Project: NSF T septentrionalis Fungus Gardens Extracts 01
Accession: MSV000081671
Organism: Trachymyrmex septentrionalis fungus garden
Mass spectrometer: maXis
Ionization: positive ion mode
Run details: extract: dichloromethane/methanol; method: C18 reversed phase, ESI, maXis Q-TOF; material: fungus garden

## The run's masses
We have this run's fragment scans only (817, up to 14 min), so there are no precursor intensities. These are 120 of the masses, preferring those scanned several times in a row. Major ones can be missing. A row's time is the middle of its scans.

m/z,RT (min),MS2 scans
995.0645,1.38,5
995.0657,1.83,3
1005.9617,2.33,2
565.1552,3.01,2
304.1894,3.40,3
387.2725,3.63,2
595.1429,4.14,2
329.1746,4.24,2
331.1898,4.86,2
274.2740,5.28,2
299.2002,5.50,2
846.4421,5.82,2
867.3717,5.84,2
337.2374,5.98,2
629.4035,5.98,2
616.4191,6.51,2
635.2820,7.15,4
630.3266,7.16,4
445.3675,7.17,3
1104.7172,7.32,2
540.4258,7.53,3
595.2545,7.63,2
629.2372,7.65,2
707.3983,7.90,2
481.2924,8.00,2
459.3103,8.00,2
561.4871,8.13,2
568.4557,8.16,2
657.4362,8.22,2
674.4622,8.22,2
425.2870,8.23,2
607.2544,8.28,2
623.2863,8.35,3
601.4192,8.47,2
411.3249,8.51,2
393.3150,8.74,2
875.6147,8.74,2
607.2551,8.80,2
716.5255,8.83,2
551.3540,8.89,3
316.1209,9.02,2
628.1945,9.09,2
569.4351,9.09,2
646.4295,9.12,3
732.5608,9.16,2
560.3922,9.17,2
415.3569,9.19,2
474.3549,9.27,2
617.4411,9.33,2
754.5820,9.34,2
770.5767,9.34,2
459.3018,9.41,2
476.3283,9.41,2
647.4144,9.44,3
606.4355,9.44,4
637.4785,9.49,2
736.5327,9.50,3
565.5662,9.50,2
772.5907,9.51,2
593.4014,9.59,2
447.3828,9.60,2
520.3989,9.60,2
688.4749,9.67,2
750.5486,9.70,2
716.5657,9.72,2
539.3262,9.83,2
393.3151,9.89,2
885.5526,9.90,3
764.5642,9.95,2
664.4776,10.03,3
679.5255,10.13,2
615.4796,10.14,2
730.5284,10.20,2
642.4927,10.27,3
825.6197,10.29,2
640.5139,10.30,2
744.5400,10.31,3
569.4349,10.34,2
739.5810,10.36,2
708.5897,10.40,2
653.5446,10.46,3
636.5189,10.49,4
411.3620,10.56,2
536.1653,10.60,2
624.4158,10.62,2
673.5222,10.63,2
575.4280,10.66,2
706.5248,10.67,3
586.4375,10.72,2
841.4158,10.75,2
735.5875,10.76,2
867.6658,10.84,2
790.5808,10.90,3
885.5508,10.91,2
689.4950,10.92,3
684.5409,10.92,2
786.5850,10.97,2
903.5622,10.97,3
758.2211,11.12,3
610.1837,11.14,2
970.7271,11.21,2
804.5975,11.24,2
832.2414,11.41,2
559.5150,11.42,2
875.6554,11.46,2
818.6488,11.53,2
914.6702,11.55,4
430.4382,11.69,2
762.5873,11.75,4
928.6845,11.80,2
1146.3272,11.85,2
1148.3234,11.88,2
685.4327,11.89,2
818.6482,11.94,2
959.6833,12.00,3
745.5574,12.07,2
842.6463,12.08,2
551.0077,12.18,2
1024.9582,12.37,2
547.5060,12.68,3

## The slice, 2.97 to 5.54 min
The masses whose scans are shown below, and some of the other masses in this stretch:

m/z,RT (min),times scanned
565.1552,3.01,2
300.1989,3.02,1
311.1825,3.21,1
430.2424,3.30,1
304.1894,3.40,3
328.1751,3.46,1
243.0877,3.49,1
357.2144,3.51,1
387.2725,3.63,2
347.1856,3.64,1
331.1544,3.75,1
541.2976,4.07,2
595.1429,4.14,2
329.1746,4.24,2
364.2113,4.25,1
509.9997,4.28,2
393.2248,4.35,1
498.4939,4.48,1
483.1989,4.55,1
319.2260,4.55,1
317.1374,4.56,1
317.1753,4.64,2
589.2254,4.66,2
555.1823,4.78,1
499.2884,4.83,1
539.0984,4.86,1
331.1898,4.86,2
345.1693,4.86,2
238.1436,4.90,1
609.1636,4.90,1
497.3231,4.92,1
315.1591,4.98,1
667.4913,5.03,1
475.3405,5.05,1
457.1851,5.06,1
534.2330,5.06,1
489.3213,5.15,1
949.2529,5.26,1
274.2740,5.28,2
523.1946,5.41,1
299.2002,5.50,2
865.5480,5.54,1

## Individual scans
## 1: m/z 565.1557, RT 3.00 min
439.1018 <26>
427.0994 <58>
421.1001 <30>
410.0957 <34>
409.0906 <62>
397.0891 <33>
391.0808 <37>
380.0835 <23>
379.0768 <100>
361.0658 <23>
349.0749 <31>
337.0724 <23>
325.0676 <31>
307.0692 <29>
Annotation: Composition C26H29O14+; not identified further.

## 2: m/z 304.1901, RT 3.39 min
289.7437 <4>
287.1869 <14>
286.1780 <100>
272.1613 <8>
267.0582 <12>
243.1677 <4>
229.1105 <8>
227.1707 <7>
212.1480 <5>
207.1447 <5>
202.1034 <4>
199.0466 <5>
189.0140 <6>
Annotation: Tentative composition C18H26NO3+. This scan alone may not settle the call.

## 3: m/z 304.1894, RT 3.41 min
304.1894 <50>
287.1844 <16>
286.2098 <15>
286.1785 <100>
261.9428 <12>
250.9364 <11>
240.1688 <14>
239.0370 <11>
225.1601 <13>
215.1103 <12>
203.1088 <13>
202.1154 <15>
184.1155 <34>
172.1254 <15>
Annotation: Tentative composition C18H26NO3+. This scan alone may not settle the call. Some main peaks are unassigned, so the spectrum may be mixed.

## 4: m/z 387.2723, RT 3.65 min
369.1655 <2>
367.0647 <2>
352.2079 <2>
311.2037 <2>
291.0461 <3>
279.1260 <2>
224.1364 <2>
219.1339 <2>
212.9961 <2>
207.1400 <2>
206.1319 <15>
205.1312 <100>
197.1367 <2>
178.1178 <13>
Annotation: Tentative composition C20H36N4NaO2+. This scan alone may not settle the call.
Peak formulas, by exact mass: m/z 205.1312 C10H18N2NaO+

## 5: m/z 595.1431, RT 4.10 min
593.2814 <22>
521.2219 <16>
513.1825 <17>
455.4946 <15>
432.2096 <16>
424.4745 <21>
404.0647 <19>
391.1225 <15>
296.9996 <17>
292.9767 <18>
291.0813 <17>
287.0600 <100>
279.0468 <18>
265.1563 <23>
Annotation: Composition C30H27O13+; not identified further. This scan alone may not settle the call. Some main peaks are unassigned, so the spectrum may be mixed.

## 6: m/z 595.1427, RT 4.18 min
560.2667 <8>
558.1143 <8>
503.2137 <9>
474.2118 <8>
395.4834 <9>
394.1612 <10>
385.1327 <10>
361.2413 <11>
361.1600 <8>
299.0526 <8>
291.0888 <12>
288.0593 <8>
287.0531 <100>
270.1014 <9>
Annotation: Composition C30H27O13+; not identified further. This scan alone may not settle the call.

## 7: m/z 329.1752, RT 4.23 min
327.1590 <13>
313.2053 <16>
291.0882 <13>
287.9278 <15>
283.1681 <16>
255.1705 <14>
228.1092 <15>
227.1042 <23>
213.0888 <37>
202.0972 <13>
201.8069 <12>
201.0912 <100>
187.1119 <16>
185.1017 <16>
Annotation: Ion C20H25O4+, likely [M+H]+ of C20H24O4; structure open. Some main peaks are unassigned, so the spectrum may be mixed.

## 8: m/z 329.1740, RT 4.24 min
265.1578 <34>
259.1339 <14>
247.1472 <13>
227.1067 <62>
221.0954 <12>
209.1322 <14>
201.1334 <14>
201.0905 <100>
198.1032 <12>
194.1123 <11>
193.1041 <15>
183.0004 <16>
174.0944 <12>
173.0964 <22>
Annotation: Ion C20H25O4+, likely [M+H]+ of C20H24O4; structure open.
Peak formulas, by exact mass: m/z 173.0964 C12H13O+; m/z 198.1032 C14H14O+•; m/z 201.0905 C13H13O2+; m/z 209.1322 C16H17+; m/z 227.1067 C15H15O2+; m/z 247.1472 C19H19+; m/z 259.1339 C16H19O3+ (loss of C4H6O); m/z 265.1578 C19H21O+ (loss of CH2O2 + H2O)

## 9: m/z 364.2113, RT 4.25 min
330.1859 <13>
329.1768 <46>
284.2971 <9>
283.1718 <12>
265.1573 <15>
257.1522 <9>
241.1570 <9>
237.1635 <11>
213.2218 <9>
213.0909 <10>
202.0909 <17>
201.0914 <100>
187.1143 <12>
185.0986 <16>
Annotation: Tentative composition C20H30NO5+.
Peak formulas, by exact mass: m/z 201.0914 C13H13O2+; m/z 237.1635 C18H21+; m/z 257.1522 C17H21O2+; m/z 265.1573 C19H21O+

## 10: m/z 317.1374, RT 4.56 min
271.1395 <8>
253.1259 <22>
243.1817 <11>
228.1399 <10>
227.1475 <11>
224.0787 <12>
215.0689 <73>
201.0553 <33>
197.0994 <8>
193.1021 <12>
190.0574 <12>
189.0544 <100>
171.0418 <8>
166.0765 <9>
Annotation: Ion C18H21O5+, likely [M+H]+ of C18H20O5; structure open.

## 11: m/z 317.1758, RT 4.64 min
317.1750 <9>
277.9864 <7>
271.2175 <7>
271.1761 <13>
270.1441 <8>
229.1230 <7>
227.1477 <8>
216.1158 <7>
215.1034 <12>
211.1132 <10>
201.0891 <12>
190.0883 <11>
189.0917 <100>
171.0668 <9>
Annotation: Composition C19H25O4+; not identified further. This scan alone may not settle the call.
Peak formulas, by exact mass: m/z 189.0917 C12H13O2+; m/z 229.1230 C15H17O2+ (loss of C4H8O2); m/z 317.1750 C19H25O4+ (precursor)

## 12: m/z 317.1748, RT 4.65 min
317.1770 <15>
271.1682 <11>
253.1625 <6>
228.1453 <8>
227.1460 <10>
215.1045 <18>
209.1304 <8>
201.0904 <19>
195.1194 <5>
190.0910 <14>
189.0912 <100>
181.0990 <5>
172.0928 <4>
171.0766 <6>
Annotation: Composition C19H25O4+; not identified further. This scan alone may not settle the call.
Peak formulas, by exact mass: m/z 189.0912 C12H13O2+; m/z 201.0904 C13H13O2+; m/z 271.1682 C18H23O2+ (loss of CH2O2); m/z 317.1770 C19H25O4+ (precursor)

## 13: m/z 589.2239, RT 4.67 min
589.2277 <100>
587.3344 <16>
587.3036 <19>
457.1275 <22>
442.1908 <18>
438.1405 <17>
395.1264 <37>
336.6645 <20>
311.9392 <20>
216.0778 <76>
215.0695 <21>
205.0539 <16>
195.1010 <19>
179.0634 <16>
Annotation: Tentative composition C28H38NaO12+. This scan alone may not settle the call. Some main peaks are unassigned, so the spectrum may be mixed.

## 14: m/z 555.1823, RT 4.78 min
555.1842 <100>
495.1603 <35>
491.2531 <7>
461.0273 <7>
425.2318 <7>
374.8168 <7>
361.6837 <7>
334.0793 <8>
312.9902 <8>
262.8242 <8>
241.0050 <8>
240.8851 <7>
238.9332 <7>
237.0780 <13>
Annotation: Tentative composition C27H32NaO11+.

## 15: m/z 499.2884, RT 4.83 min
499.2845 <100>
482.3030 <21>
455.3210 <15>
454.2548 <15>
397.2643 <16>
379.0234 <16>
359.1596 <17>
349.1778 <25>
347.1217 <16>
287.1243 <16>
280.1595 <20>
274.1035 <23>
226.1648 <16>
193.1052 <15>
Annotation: Tentative composition C24H44NaO9+. This ion alone may not settle the call. Some main peaks are unassigned, so the spectrum may be mixed.

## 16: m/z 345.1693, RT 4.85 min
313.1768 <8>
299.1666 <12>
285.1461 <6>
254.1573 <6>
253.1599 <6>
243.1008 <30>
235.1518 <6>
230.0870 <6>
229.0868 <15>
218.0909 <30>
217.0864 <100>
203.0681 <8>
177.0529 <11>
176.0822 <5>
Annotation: Ion C20H25O5+, likely [M+H]+ of C20H24O5; structure open. Likely class: Prenol lipids. This scan alone may not settle the call.
Peak formulas, by exact mass: m/z 217.0864 C13H13O3+; m/z 229.0868 C14H13O3+; m/z 243.1008 C15H15O3+
Ranked candidates for C20H24O5 [M+H]+: CC(C(=O)O)c1ccc2c(c1)C(=O)CC1C(C)(C(=O)O)CCCC21C (in silico): 0.17; CC1(C(=O)O)CCCC2(C)C3=C(CCC12)C(=O)C1=C(CC3)C(=O)OC1: 0.05; none of these: 0.78

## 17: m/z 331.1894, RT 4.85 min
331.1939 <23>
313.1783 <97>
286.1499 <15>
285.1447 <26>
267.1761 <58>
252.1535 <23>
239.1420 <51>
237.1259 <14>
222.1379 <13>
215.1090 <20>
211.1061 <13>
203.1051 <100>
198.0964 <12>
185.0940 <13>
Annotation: Composition C20H27O4+; not identified further. This scan alone may not settle the call.

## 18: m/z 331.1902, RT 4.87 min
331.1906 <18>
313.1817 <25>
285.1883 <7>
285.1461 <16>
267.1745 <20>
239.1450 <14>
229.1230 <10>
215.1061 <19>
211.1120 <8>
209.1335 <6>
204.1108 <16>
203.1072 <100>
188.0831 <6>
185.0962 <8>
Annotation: [M+H]+ of C20H26O4; probably 15-Hydroxy-7-oxodehydroabietic acid, CC(C)(O)c1ccc2c(c1)C(=O)CC1C(C)(C(=O)O)CCCC21C or a near isomer. Likely class: Prenol lipids.
Peak formulas, by exact mass: m/z 185.0962 C13H13O+; m/z 203.1072 C13H15O2+; m/z 211.1120 C15H15O+; m/z 215.1061 C14H15O2+; m/z 229.1230 C15H17O2+; m/z 267.1745 C19H23O+ (loss of CH2O2 + H2O); m/z 331.1906 C20H27O4+ (precursor)
Ranked candidates for C20H26O4 [M+H]+: 15-Hydroxy-7-oxodehydroabietic acid, CC(C)(O)c1ccc2c(c1)C(=O)CC1C(C)(C(=O)O)CCCC21C: 0.28; none of these: 0.72

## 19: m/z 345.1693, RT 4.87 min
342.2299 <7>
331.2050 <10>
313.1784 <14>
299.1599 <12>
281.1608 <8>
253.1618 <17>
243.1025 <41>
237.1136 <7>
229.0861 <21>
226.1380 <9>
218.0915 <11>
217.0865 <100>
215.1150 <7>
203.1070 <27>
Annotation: Composition C20H25O5+; not identified further. This scan alone may not settle the call.
Peak formulas, by exact mass: m/z 203.1070 C13H15O2+; m/z 217.0865 C13H13O3+; m/z 229.0861 C14H13O3+; m/z 243.1025 C15H15O3+

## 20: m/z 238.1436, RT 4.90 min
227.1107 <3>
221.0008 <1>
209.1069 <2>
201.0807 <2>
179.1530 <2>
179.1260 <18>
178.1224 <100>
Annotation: Ion C13H20NO3+, likely [M+H]+ of C13H19NO3; structure open. This scan alone may not settle the call.
Peak formulas, by exact mass: m/z 178.1224 C11H16NO+ (loss of C2H4O2)

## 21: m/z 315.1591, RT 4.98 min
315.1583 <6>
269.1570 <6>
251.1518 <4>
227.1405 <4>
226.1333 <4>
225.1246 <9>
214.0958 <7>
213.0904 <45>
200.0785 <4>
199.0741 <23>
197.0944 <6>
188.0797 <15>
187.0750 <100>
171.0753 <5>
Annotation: Ion C19H23O4+, likely [M+H]+ of C19H22O4; structure open. This scan alone may not settle the call.
Peak formulas, by exact mass: m/z 187.0750 C12H11O2+; m/z 213.0904 C14H13O2+; m/z 315.1583 C19H23O4+ (precursor)

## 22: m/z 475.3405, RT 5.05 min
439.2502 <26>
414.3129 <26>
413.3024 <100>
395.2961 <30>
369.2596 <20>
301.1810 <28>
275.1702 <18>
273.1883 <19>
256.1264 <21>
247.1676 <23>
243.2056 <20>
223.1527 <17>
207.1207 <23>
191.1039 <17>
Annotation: Composition C29H47O5+; not identified further. This scan alone may not settle the call. Some main peaks are unassigned, so the spectrum may be mixed.

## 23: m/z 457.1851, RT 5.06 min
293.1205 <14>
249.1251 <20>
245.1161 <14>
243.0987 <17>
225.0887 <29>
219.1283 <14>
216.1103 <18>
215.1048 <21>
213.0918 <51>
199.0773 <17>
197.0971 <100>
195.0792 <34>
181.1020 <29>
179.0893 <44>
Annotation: Tentative composition C25H29O8+. This scan alone may not settle the call.

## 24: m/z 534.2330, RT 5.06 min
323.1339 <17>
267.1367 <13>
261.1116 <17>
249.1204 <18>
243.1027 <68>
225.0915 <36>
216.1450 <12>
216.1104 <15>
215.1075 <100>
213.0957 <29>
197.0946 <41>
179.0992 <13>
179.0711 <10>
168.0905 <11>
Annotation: Ion C27H36NO10+, likely [M+NH4]+ of C27H32O10; structure open.
Peak formulas, by exact mass: m/z 179.0711 C10H11O3+; m/z 213.0957 C7H17O7+; m/z 215.1075 C14H15O2+; m/z 225.0915 C15H13O2+; m/z 261.1116 C15H17O4+; m/z 267.1367 C18H19O2+; m/z 323.1339 C13H23O9+

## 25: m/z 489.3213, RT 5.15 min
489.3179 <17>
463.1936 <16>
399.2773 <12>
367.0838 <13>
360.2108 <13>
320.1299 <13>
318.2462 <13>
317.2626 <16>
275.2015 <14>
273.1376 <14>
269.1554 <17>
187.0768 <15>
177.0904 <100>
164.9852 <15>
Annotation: Tentative composition C29H45O6+. This scan alone may not settle the call.

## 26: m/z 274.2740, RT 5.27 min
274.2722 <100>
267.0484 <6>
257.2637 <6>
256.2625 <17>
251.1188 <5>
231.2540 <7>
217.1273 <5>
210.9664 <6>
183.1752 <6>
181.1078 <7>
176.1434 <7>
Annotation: Tentative composition C16H36NO2+.

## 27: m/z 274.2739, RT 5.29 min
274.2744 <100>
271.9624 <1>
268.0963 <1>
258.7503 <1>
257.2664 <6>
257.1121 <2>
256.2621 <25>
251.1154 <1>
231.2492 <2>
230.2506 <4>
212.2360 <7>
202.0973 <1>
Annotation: Ion C16H36NO2+, likely [M+H]+ of C16H35NO2; structure open. This scan alone may not settle the call.
Peak formulas, by exact mass: m/z 256.2621 C16H34NO+ (loss of H2O); m/z 274.2744 C16H36NO2+ (precursor)

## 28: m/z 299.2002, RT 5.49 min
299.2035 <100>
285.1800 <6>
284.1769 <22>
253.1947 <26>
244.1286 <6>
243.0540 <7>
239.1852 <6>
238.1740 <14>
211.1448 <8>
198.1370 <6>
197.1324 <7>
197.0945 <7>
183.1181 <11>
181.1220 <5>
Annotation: Mass differences fit CH2O2 to 253.1947. No confident formula. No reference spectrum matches.

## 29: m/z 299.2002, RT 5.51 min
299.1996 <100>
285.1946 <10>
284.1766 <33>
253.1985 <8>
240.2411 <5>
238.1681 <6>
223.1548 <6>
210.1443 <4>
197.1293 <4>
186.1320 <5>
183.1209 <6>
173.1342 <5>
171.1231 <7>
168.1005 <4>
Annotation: Tentative composition C20H27O2+.

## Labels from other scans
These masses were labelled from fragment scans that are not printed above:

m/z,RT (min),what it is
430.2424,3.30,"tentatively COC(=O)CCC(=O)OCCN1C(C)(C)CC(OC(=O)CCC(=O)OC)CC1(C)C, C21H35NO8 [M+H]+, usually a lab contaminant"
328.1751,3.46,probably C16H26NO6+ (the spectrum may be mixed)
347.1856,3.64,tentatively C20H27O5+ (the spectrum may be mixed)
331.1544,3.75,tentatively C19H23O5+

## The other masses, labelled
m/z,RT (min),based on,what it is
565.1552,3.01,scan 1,probably C26H29O14+
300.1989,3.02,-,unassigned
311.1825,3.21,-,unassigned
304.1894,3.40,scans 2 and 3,tentatively C18H26NO3+
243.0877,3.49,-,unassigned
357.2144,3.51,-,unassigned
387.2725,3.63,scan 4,tentatively C20H36N4NaO2+
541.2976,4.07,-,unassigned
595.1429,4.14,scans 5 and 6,probably C30H27O13+ (the spectrum may be mixed)
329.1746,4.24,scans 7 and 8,probably C20H24O4 [M+H]+ (the spectrum may be mixed)
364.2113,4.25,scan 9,tentatively C20H30NO5+
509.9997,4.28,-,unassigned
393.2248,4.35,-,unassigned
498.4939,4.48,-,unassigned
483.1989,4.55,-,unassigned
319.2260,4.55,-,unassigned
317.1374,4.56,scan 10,probably C18H20O5 [M+H]+
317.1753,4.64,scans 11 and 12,probably C19H25O4+
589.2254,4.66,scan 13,tentatively C28H38NaO12+ (the spectrum may be mixed)
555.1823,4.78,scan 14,tentatively C27H32NaO11+
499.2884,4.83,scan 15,tentatively C24H44NaO9+ (the spectrum may be mixed)
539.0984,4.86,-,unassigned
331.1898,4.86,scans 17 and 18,"likely 15-Hydroxy-7-oxodehydroabietic acid or an isomer, C20H26O4 [M+H]+"
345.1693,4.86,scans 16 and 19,probably C20H24O5 [M+H]+
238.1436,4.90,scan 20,probably C13H19NO3 [M+H]+
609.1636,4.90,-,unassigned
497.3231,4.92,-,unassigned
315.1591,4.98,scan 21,probably C19H22O4 [M+H]+
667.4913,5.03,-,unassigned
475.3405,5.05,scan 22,probably C29H47O5+ (the spectrum may be mixed)
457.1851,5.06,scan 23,tentatively C25H29O8+
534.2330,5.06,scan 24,probably C27H32O10 [M+NH4]+
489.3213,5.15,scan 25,tentatively C29H45O6+
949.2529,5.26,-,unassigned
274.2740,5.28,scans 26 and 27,probably C16H35NO2 [M+H]+
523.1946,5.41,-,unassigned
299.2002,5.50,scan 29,tentatively C20H27O2+
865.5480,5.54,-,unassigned